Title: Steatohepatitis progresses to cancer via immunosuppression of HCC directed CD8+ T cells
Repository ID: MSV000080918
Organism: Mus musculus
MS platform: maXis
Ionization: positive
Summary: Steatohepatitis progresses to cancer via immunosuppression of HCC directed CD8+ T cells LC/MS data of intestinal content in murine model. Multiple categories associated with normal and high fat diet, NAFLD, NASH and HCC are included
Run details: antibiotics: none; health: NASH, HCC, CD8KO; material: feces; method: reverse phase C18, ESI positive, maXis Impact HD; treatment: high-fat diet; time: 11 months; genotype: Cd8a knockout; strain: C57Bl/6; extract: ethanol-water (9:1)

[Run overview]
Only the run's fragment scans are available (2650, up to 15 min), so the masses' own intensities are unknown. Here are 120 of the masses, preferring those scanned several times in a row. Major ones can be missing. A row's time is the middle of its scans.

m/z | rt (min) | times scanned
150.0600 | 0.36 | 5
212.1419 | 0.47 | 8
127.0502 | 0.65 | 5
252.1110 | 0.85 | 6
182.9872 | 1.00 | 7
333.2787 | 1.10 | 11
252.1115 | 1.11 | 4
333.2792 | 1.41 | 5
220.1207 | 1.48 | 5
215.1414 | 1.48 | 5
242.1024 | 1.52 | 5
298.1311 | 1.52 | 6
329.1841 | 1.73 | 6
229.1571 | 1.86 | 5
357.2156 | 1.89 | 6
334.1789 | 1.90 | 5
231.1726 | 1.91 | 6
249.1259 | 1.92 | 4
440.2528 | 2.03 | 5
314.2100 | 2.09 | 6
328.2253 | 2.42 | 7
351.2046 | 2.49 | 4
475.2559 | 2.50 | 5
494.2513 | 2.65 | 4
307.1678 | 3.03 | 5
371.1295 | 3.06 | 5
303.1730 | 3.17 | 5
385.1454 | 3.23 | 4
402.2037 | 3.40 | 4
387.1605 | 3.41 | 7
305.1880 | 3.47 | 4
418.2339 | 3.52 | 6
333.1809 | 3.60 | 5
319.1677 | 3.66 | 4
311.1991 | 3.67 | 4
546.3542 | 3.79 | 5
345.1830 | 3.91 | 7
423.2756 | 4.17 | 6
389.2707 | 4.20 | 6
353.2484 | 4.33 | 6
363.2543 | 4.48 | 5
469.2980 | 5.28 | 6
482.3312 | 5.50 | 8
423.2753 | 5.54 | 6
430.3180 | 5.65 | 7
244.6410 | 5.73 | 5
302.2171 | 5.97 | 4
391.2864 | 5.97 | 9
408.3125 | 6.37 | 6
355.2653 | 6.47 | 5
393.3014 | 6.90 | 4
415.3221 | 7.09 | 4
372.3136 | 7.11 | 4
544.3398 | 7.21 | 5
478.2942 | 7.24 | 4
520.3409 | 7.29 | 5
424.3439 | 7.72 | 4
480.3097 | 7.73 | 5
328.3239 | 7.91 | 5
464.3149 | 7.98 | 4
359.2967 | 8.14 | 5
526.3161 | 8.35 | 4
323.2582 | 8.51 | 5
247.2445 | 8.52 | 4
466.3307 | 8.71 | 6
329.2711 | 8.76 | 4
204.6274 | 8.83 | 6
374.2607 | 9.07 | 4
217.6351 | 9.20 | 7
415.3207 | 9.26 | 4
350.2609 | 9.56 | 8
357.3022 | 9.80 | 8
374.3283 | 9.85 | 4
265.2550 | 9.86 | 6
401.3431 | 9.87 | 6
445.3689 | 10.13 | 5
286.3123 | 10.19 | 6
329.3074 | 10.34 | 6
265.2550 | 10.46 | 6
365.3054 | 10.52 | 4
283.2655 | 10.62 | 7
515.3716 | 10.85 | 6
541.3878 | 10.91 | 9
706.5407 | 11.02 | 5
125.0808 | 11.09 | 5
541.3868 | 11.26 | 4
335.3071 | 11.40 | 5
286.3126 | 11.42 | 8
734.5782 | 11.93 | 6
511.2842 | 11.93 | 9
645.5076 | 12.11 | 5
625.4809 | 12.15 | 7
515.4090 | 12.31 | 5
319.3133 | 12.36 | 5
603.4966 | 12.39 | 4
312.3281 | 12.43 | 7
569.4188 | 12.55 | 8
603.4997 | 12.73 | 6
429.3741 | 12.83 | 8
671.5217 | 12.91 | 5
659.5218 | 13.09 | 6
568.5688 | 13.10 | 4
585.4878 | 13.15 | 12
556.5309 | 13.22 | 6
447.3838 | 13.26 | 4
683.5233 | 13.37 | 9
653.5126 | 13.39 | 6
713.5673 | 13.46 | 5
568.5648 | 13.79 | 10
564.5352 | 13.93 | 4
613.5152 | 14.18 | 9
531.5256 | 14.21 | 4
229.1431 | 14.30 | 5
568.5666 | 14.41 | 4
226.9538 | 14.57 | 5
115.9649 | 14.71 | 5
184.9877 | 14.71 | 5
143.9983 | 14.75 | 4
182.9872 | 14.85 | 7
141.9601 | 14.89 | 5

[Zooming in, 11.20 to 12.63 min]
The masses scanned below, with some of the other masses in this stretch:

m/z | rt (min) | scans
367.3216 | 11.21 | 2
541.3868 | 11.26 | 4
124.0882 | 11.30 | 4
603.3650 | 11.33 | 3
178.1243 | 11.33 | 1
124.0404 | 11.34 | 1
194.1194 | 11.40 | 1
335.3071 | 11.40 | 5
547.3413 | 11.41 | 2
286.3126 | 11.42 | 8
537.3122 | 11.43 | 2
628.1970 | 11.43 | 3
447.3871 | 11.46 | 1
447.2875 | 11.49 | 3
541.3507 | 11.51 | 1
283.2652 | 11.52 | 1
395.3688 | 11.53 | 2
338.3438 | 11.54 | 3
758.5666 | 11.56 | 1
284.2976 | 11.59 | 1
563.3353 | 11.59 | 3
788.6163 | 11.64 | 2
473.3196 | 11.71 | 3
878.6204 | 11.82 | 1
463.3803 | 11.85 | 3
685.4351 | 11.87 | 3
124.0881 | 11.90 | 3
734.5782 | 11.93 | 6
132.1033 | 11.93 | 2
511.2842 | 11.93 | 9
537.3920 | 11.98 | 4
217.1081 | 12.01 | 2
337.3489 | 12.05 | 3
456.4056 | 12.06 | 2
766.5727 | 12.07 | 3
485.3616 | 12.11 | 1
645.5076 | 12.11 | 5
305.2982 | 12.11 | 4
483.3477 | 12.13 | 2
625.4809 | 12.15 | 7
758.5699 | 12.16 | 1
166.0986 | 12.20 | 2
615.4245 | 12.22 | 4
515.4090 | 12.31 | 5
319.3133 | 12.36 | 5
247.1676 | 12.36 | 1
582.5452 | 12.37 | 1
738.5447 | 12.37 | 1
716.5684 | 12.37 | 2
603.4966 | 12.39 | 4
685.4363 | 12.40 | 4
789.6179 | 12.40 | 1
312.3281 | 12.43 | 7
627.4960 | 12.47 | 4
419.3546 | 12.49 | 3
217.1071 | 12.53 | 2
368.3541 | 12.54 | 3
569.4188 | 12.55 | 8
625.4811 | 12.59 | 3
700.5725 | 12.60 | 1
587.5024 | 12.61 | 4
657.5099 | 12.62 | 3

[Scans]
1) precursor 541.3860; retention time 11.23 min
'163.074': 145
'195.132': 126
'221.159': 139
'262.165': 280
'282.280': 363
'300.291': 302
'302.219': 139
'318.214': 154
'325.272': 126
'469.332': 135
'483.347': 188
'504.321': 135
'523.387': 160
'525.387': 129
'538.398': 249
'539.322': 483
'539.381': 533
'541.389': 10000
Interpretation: Best ion formula, uncertain: C34H53O5+. A better scan would help confirm this.

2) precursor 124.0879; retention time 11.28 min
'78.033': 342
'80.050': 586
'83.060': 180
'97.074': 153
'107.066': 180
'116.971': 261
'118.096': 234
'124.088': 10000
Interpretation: Composition C6H10N3+; not identified further. A better scan would help confirm this. (p = 0.92).
Assigned peaks:
124.088 C6H10N3+ (precursor)
83.060 C4H7N2+
80.050 C5H6N+
78.033 C5H4N+

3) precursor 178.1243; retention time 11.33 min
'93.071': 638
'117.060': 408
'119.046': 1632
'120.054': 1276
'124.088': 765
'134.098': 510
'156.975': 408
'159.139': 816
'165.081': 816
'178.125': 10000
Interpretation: Best ion formula, uncertain: C11H16NO+. A better scan would help confirm this.

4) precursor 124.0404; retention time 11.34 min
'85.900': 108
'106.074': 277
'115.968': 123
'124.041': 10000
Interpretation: Best ion formula, uncertain: C6H6NO2+.

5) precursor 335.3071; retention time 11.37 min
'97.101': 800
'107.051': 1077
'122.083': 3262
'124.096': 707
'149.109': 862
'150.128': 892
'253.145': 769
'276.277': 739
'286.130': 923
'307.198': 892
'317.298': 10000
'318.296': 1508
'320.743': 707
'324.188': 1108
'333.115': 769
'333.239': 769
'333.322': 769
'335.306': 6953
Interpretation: Best ion formula, uncertain: C21H39N2O+. A better scan would help confirm this. (p = 0.80).
Chance of each structure for C21H38N2O [M+H]+:
1-(1H-imidazol-2-yl)-2-tetradecylcyclobutan-1-ol, CCCCCCCCCCCCCCC1CCC1(O)c1ncc[nH]1: 0.10
1-(1H-imidazol-5-yl)-2-tetradecylcyclobutan-1-ol, CCCCCCCCCCCCCCC1CCC1(O)c1cnc[nH]1: 0.06
other: 0.84
Assigned peaks:
335.306 C21H39N2O+ (precursor)
317.298 C21H37N2+
150.128 C10H16N+
149.109 C9H13N2+
107.051 C7H7O+
97.101 C7H13+

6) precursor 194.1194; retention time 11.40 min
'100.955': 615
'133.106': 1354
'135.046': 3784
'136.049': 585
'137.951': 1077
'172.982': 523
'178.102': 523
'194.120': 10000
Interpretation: Composition C11H16NO2+; not identified further. A better scan would help confirm this. (p = 0.96).
Assigned peaks:
194.120 C11H16NO2+ (precursor)
135.046 C8H7O2+

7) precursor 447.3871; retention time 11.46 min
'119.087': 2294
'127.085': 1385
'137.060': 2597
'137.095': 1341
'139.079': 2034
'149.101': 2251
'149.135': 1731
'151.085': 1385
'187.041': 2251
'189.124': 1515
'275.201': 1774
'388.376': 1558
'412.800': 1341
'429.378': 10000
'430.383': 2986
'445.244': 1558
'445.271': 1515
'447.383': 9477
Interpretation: Best ion formula, uncertain: C29H51O3+.

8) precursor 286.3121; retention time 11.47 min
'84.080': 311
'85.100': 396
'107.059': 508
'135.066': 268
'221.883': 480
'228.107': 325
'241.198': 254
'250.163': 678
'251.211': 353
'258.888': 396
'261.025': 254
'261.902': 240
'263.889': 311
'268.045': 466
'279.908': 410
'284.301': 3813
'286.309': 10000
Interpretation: Best ion formula, uncertain: C18H40NO+. A better scan would help confirm this.

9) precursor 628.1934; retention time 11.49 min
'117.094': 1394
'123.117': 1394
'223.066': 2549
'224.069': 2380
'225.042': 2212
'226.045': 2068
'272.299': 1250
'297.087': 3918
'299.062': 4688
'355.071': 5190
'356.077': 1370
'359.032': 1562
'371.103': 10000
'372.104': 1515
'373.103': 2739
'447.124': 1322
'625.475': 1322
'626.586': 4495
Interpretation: Best ion formula, uncertain: C27H34NO16+. (p = 0.83).
Assigned peaks:
299.062 C9H15O11+
225.042 C10H9O6+
123.117 C9H15+
117.094 C6H13O2+

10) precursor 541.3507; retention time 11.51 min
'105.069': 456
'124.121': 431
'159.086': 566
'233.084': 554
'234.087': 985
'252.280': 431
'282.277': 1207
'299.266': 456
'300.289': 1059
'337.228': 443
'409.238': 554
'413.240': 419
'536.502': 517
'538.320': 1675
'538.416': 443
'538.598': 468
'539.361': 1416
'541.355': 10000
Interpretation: Best ion formula, uncertain: C31H50NaO6+. Another ion of the same compound would help confirm this.

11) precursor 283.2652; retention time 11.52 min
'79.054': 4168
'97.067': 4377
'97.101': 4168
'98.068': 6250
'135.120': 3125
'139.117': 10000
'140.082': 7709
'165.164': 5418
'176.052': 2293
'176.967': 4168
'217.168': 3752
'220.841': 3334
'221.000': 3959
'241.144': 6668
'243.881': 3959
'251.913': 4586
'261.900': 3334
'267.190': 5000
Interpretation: Composition C18H35O2+; not identified further. A better scan would help confirm this. Some main peaks are unassigned, so the spectrum may be mixed.

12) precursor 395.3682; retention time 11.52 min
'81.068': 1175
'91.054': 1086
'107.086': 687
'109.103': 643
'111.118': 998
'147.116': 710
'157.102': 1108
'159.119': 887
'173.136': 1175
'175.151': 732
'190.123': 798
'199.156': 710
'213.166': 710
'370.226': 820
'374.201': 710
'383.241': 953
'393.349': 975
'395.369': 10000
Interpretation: Best ion formula, uncertain: C29H47+. A better scan would help confirm this.

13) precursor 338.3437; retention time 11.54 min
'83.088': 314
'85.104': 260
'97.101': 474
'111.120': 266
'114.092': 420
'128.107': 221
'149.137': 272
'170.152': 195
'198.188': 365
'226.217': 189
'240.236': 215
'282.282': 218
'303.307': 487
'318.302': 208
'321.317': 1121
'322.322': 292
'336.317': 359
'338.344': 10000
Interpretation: A weak lead: FA 22:1 amide, C22H43NO, [M+H]+. (p = 0.51).
Assigned peaks:
338.344 C22H44NO+ (precursor)
321.317 C22H41O+
303.307 C22H39+
282.282 C18H36NO+
240.236 C15H30NO+
226.217 C14H28NO+
198.188 C12H24NO+
128.107 C7H14NO+
114.092 C6H12NO+
97.101 C7H13+
85.104 C6H13+
83.088 C6H11+

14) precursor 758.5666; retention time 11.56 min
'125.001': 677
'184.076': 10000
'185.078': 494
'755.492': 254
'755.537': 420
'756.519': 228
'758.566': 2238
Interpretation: A weak lead: PC 34:2, C42H80NO8P, [M+H]+. (p = 0.53).
Assigned peaks:
125.001 C2H6O4P+

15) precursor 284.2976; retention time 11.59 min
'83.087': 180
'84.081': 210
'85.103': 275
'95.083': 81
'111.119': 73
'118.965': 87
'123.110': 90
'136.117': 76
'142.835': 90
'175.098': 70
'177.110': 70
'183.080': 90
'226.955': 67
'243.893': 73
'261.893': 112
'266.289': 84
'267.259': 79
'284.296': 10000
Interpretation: Likely formula C18H37NO ([M+H]+, ion C18H38NO+).

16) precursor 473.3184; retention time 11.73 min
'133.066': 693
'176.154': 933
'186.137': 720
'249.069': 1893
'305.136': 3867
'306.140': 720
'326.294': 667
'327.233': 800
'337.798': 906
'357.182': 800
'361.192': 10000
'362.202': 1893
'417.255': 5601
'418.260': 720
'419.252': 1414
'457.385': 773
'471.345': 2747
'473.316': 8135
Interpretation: Likely formula C29H45O3P ([M+H]+, ion C29H46O3P+). (p = 0.87).
Chance of each structure for C29H45O3P [M+H]+:
CC(C)(C)c1ccc(OP(C)(=O)Oc2ccc(C(C)(C)C)cc2C(C)(C)C)c(C(C)(C)C)c1: 0.25
bis(2,4-ditert-butylphenyl) methyl phosphite, COP(Oc1ccc(C(C)(C)C)cc1C(C)(C)C)Oc1ccc(C(C)(C)C)cc1C(C)(C)C: 0.14
Cc1cc(C(C)(C)C)c(OP(O)Oc2ccc(C(C)(C)C)cc2C(C)(C)C)c(C(C)(C)C)c1: 0.11
other: 0.50
Assigned peaks:
473.316 C29H46O3P+ (precursor)
417.255 C25H38O3P+
361.192 C21H30O3P+

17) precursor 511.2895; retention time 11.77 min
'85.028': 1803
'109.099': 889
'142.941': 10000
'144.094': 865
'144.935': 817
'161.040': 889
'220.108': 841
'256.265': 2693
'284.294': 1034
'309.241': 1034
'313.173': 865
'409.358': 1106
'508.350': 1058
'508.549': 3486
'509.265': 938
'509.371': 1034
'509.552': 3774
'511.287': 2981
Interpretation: No formula scored well. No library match.

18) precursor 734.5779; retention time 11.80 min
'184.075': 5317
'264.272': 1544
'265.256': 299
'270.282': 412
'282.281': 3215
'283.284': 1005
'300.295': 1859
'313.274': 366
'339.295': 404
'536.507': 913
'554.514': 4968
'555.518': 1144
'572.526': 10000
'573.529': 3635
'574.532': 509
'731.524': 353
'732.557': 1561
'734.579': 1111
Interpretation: Mass differences fit C6H10O5 to 572.526, C6H12O6 to 554.514. No formula scored well. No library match.

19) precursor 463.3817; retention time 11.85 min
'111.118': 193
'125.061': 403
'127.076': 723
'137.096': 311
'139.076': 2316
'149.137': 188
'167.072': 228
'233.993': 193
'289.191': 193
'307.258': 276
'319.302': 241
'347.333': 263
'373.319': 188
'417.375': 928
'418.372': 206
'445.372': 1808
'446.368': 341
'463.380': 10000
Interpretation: Best ion formula, uncertain: C29H51O4+. (p = 0.60).
Assigned peaks:
463.380 C29H51O4+ (precursor)
445.372 C29H49O3+
417.375 C28H49O2+
347.333 C24H43O+
319.302 C22H39O+
167.072 C9H11O3+
139.076 C8H11O2+
137.096 C9H13O+
127.076 C7H11O2+
125.061 C7H9O2+
111.118 C8H15+

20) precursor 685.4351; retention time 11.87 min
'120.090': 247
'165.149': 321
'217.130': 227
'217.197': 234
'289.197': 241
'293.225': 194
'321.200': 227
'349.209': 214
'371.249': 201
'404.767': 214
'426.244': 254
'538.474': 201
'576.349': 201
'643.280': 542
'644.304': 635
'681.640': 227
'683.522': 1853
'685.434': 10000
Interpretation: Composition C42H63NaO4P+; not identified further. Another ion of the same compound would help confirm this.

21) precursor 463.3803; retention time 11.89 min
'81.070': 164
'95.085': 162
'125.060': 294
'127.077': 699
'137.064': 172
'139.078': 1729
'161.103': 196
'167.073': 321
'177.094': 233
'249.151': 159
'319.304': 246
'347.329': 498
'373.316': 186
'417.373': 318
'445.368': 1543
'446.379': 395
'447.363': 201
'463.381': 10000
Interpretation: Likely formula C29H50O4 ([M+H]+, ion C29H51O4+). (p = 0.84).
Chance of each structure for C29H50O4 [M+H]+:
Alpha-Tocospiro A, CC(=O)C1(O)C(C)=C(C)C(=O)C12CCC(C)(CCCC(C)CCCC(C)CCCC(C)C)O2: 0.15
CC(=O)C12OC(C)(CCCC(C)CCCC(C)CCCC(C)C)CCC1(O)C(=O)C(C)=C2C: 0.09
CC1=C(CCC(C)(O)CCCC(C)CCCC(C)CCCC(C)C)C(=O)C2(C)OC2(C)C1=O: 0.05
CC1=C(C)C(=O)C2(C)OC(C)(CCCC(C)CCCC(C)CCCC(C)C)CCC2(O)C1=O: 0.04
CC1=C(C)C(=O)C2(CCC(C)(O)CCCC(C)CCCC(C)CCCC(C)C)OC2(C)C1=O: 0.04
other: 0.63
Assigned peaks:
463.381 C29H51O4+ (precursor)
445.368 C29H49O3+
417.373 C28H49O2+
373.316 C25H41O2+
319.304 C22H39O+
249.151 C15H21O3+
177.094 C11H13O2+
167.073 C9H11O3+
139.078 C8H11O2+
127.077 C7H11O2+
125.060 C7H9O2+
95.085 C7H11+
81.070 C6H9+

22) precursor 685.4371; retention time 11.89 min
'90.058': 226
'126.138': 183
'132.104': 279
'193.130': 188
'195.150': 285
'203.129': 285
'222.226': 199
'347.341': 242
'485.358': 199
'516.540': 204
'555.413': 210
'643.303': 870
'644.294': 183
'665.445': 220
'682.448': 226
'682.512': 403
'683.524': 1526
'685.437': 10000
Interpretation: Composition C42H63NaO4P+; not identified further. Another ion of the same compound would help confirm this.

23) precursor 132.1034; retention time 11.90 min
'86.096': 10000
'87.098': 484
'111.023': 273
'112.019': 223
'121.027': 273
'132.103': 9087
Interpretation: [M+H]+ of C6H13NO2; a weak lead is Leucine, CC(C)CC(N)C(=O)O or something close to it. (p = 0.64).
Assigned peaks:
132.103 C6H14NO2+ (precursor)
86.096 C5H12N+

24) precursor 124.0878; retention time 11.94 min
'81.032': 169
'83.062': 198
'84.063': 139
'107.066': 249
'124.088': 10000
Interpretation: Composition C6H10N3+; not identified further. A better scan would help confirm this.

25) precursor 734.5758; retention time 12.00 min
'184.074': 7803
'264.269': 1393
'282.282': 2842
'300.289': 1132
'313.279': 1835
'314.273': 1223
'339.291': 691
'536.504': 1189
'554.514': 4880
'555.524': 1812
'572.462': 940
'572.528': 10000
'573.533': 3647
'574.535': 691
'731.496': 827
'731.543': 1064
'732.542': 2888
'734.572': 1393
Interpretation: PC 32:0, C40H80NO8P, [M+H]+; phosphatidylcholine by its class-specific fragments. Only the total of carbons and double bonds is known.
Assigned peaks:
734.572 C40H81NO8P+ (precursor)
572.528 C34H70NO5+
339.291 C21H39O3+
314.273 C18H36NO3+
300.289 C18H38NO2+
282.282 C18H36NO+
264.269 C18H34N+
184.074 C5H15NO4P+

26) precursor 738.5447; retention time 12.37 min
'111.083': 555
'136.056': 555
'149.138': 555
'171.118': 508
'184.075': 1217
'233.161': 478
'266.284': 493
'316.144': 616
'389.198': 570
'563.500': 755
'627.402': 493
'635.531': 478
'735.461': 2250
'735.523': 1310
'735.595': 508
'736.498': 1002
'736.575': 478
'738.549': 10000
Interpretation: Level 3: PC O-34:5 | C42H76NO7P | [M+H]+.
Assigned peaks:
738.549 C42H77NO7P+ (precursor)
266.284 C18H36N+
184.075 C5H15NO4P+
171.118 C13H15+
111.083 C7H11O+

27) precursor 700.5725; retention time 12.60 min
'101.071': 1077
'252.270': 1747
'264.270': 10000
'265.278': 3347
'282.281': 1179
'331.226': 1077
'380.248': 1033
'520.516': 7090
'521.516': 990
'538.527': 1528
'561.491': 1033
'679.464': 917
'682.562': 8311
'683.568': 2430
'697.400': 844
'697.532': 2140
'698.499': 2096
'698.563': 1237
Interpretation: Level 3: HexCer 18:1;O2/16:0 | C40H77NO8 | [M+H]+.
Assigned peaks:
682.562 C40H76NO7+
538.527 C34H68NO3+
521.516 C38H65+
520.516 C34H66NO2+
380.248 C21H34NO5+
331.226 C21H31O3+
282.281 C18H36NO+
264.270 C18H34N+
252.270 C17H34N+

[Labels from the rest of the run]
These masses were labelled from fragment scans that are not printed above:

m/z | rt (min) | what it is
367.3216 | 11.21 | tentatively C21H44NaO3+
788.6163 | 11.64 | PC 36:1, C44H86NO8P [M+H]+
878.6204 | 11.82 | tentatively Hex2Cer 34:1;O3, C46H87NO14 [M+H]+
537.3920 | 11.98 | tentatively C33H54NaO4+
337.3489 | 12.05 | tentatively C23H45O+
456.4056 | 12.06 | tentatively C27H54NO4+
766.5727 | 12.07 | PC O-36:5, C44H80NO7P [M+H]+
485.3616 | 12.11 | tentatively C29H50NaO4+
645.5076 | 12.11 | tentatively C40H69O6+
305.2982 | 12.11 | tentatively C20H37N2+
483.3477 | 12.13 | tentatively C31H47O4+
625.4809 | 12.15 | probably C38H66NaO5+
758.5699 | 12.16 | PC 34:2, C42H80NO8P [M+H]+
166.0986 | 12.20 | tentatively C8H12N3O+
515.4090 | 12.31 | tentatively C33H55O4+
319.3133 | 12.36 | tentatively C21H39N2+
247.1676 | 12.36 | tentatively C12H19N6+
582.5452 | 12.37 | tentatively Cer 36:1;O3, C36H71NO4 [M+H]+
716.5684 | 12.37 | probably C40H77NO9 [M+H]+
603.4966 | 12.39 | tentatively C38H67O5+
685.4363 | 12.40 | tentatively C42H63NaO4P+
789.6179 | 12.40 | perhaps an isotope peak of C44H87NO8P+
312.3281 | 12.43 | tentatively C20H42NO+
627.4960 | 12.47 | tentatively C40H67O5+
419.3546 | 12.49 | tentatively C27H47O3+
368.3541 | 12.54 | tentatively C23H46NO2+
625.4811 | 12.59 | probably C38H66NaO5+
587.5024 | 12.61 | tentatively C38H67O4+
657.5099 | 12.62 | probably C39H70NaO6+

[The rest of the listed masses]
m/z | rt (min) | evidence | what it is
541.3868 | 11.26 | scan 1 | tentatively C34H53O5+
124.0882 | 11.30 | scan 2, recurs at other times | probably C6H10N3+ (perhaps background, or a peak's tail)
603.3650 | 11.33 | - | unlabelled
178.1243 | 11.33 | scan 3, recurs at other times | tentatively C11H16NO+ (perhaps background, or a peak's tail)
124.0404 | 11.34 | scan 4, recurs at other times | tentatively C6H6NO2+ (perhaps background, or a peak's tail)
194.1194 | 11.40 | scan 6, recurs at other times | probably C11H16NO2+ (perhaps background, or a peak's tail)
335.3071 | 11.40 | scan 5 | tentatively C21H39N2O+
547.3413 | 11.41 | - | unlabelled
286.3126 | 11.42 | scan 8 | tentatively C18H40NO+
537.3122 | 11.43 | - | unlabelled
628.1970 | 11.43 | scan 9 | tentatively C27H34NO16+
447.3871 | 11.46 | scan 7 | tentatively C29H51O3+
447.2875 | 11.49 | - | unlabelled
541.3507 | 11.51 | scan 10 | tentatively C31H50NaO6+
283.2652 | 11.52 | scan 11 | probably C18H35O2+ (the spectrum may be mixed)
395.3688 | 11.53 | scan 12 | tentatively C29H47+
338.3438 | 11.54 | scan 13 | tentatively FA 22:1 amide, C22H43NO [M+H]+, usually a lab contaminant
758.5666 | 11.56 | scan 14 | tentatively PC 34:2, C42H80NO8P [M+H]+
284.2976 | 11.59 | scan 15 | probably C18H37NO [M+H]+
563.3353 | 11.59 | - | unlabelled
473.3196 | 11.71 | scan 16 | probably C29H45O3P [M+H]+
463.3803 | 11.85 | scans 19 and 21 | probably C29H50O4 [M+H]+
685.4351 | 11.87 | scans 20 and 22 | probably C42H63NaO4P+
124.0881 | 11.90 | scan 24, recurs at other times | probably C6H10N3+ (perhaps background, or a peak's tail)
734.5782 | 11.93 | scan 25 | PC 32:0, C40H80NO8P [M+H]+
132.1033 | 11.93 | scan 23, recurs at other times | tentatively Leucine or an isomer, C6H13NO2 [M+H]+ (perhaps background, or a peak's tail)
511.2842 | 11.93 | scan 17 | unlabelled
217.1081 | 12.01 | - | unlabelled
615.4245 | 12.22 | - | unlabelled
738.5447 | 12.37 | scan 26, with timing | PC O-34:5, C42H76NO7P [M+H]+, though it may just be [M+Na]+ of the molecule that gives 716.5684 (C40H77NO9)
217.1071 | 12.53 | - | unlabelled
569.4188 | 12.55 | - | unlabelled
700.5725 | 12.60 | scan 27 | HexCer 18:1;O2/16:0, C40H77NO8 [M+H]+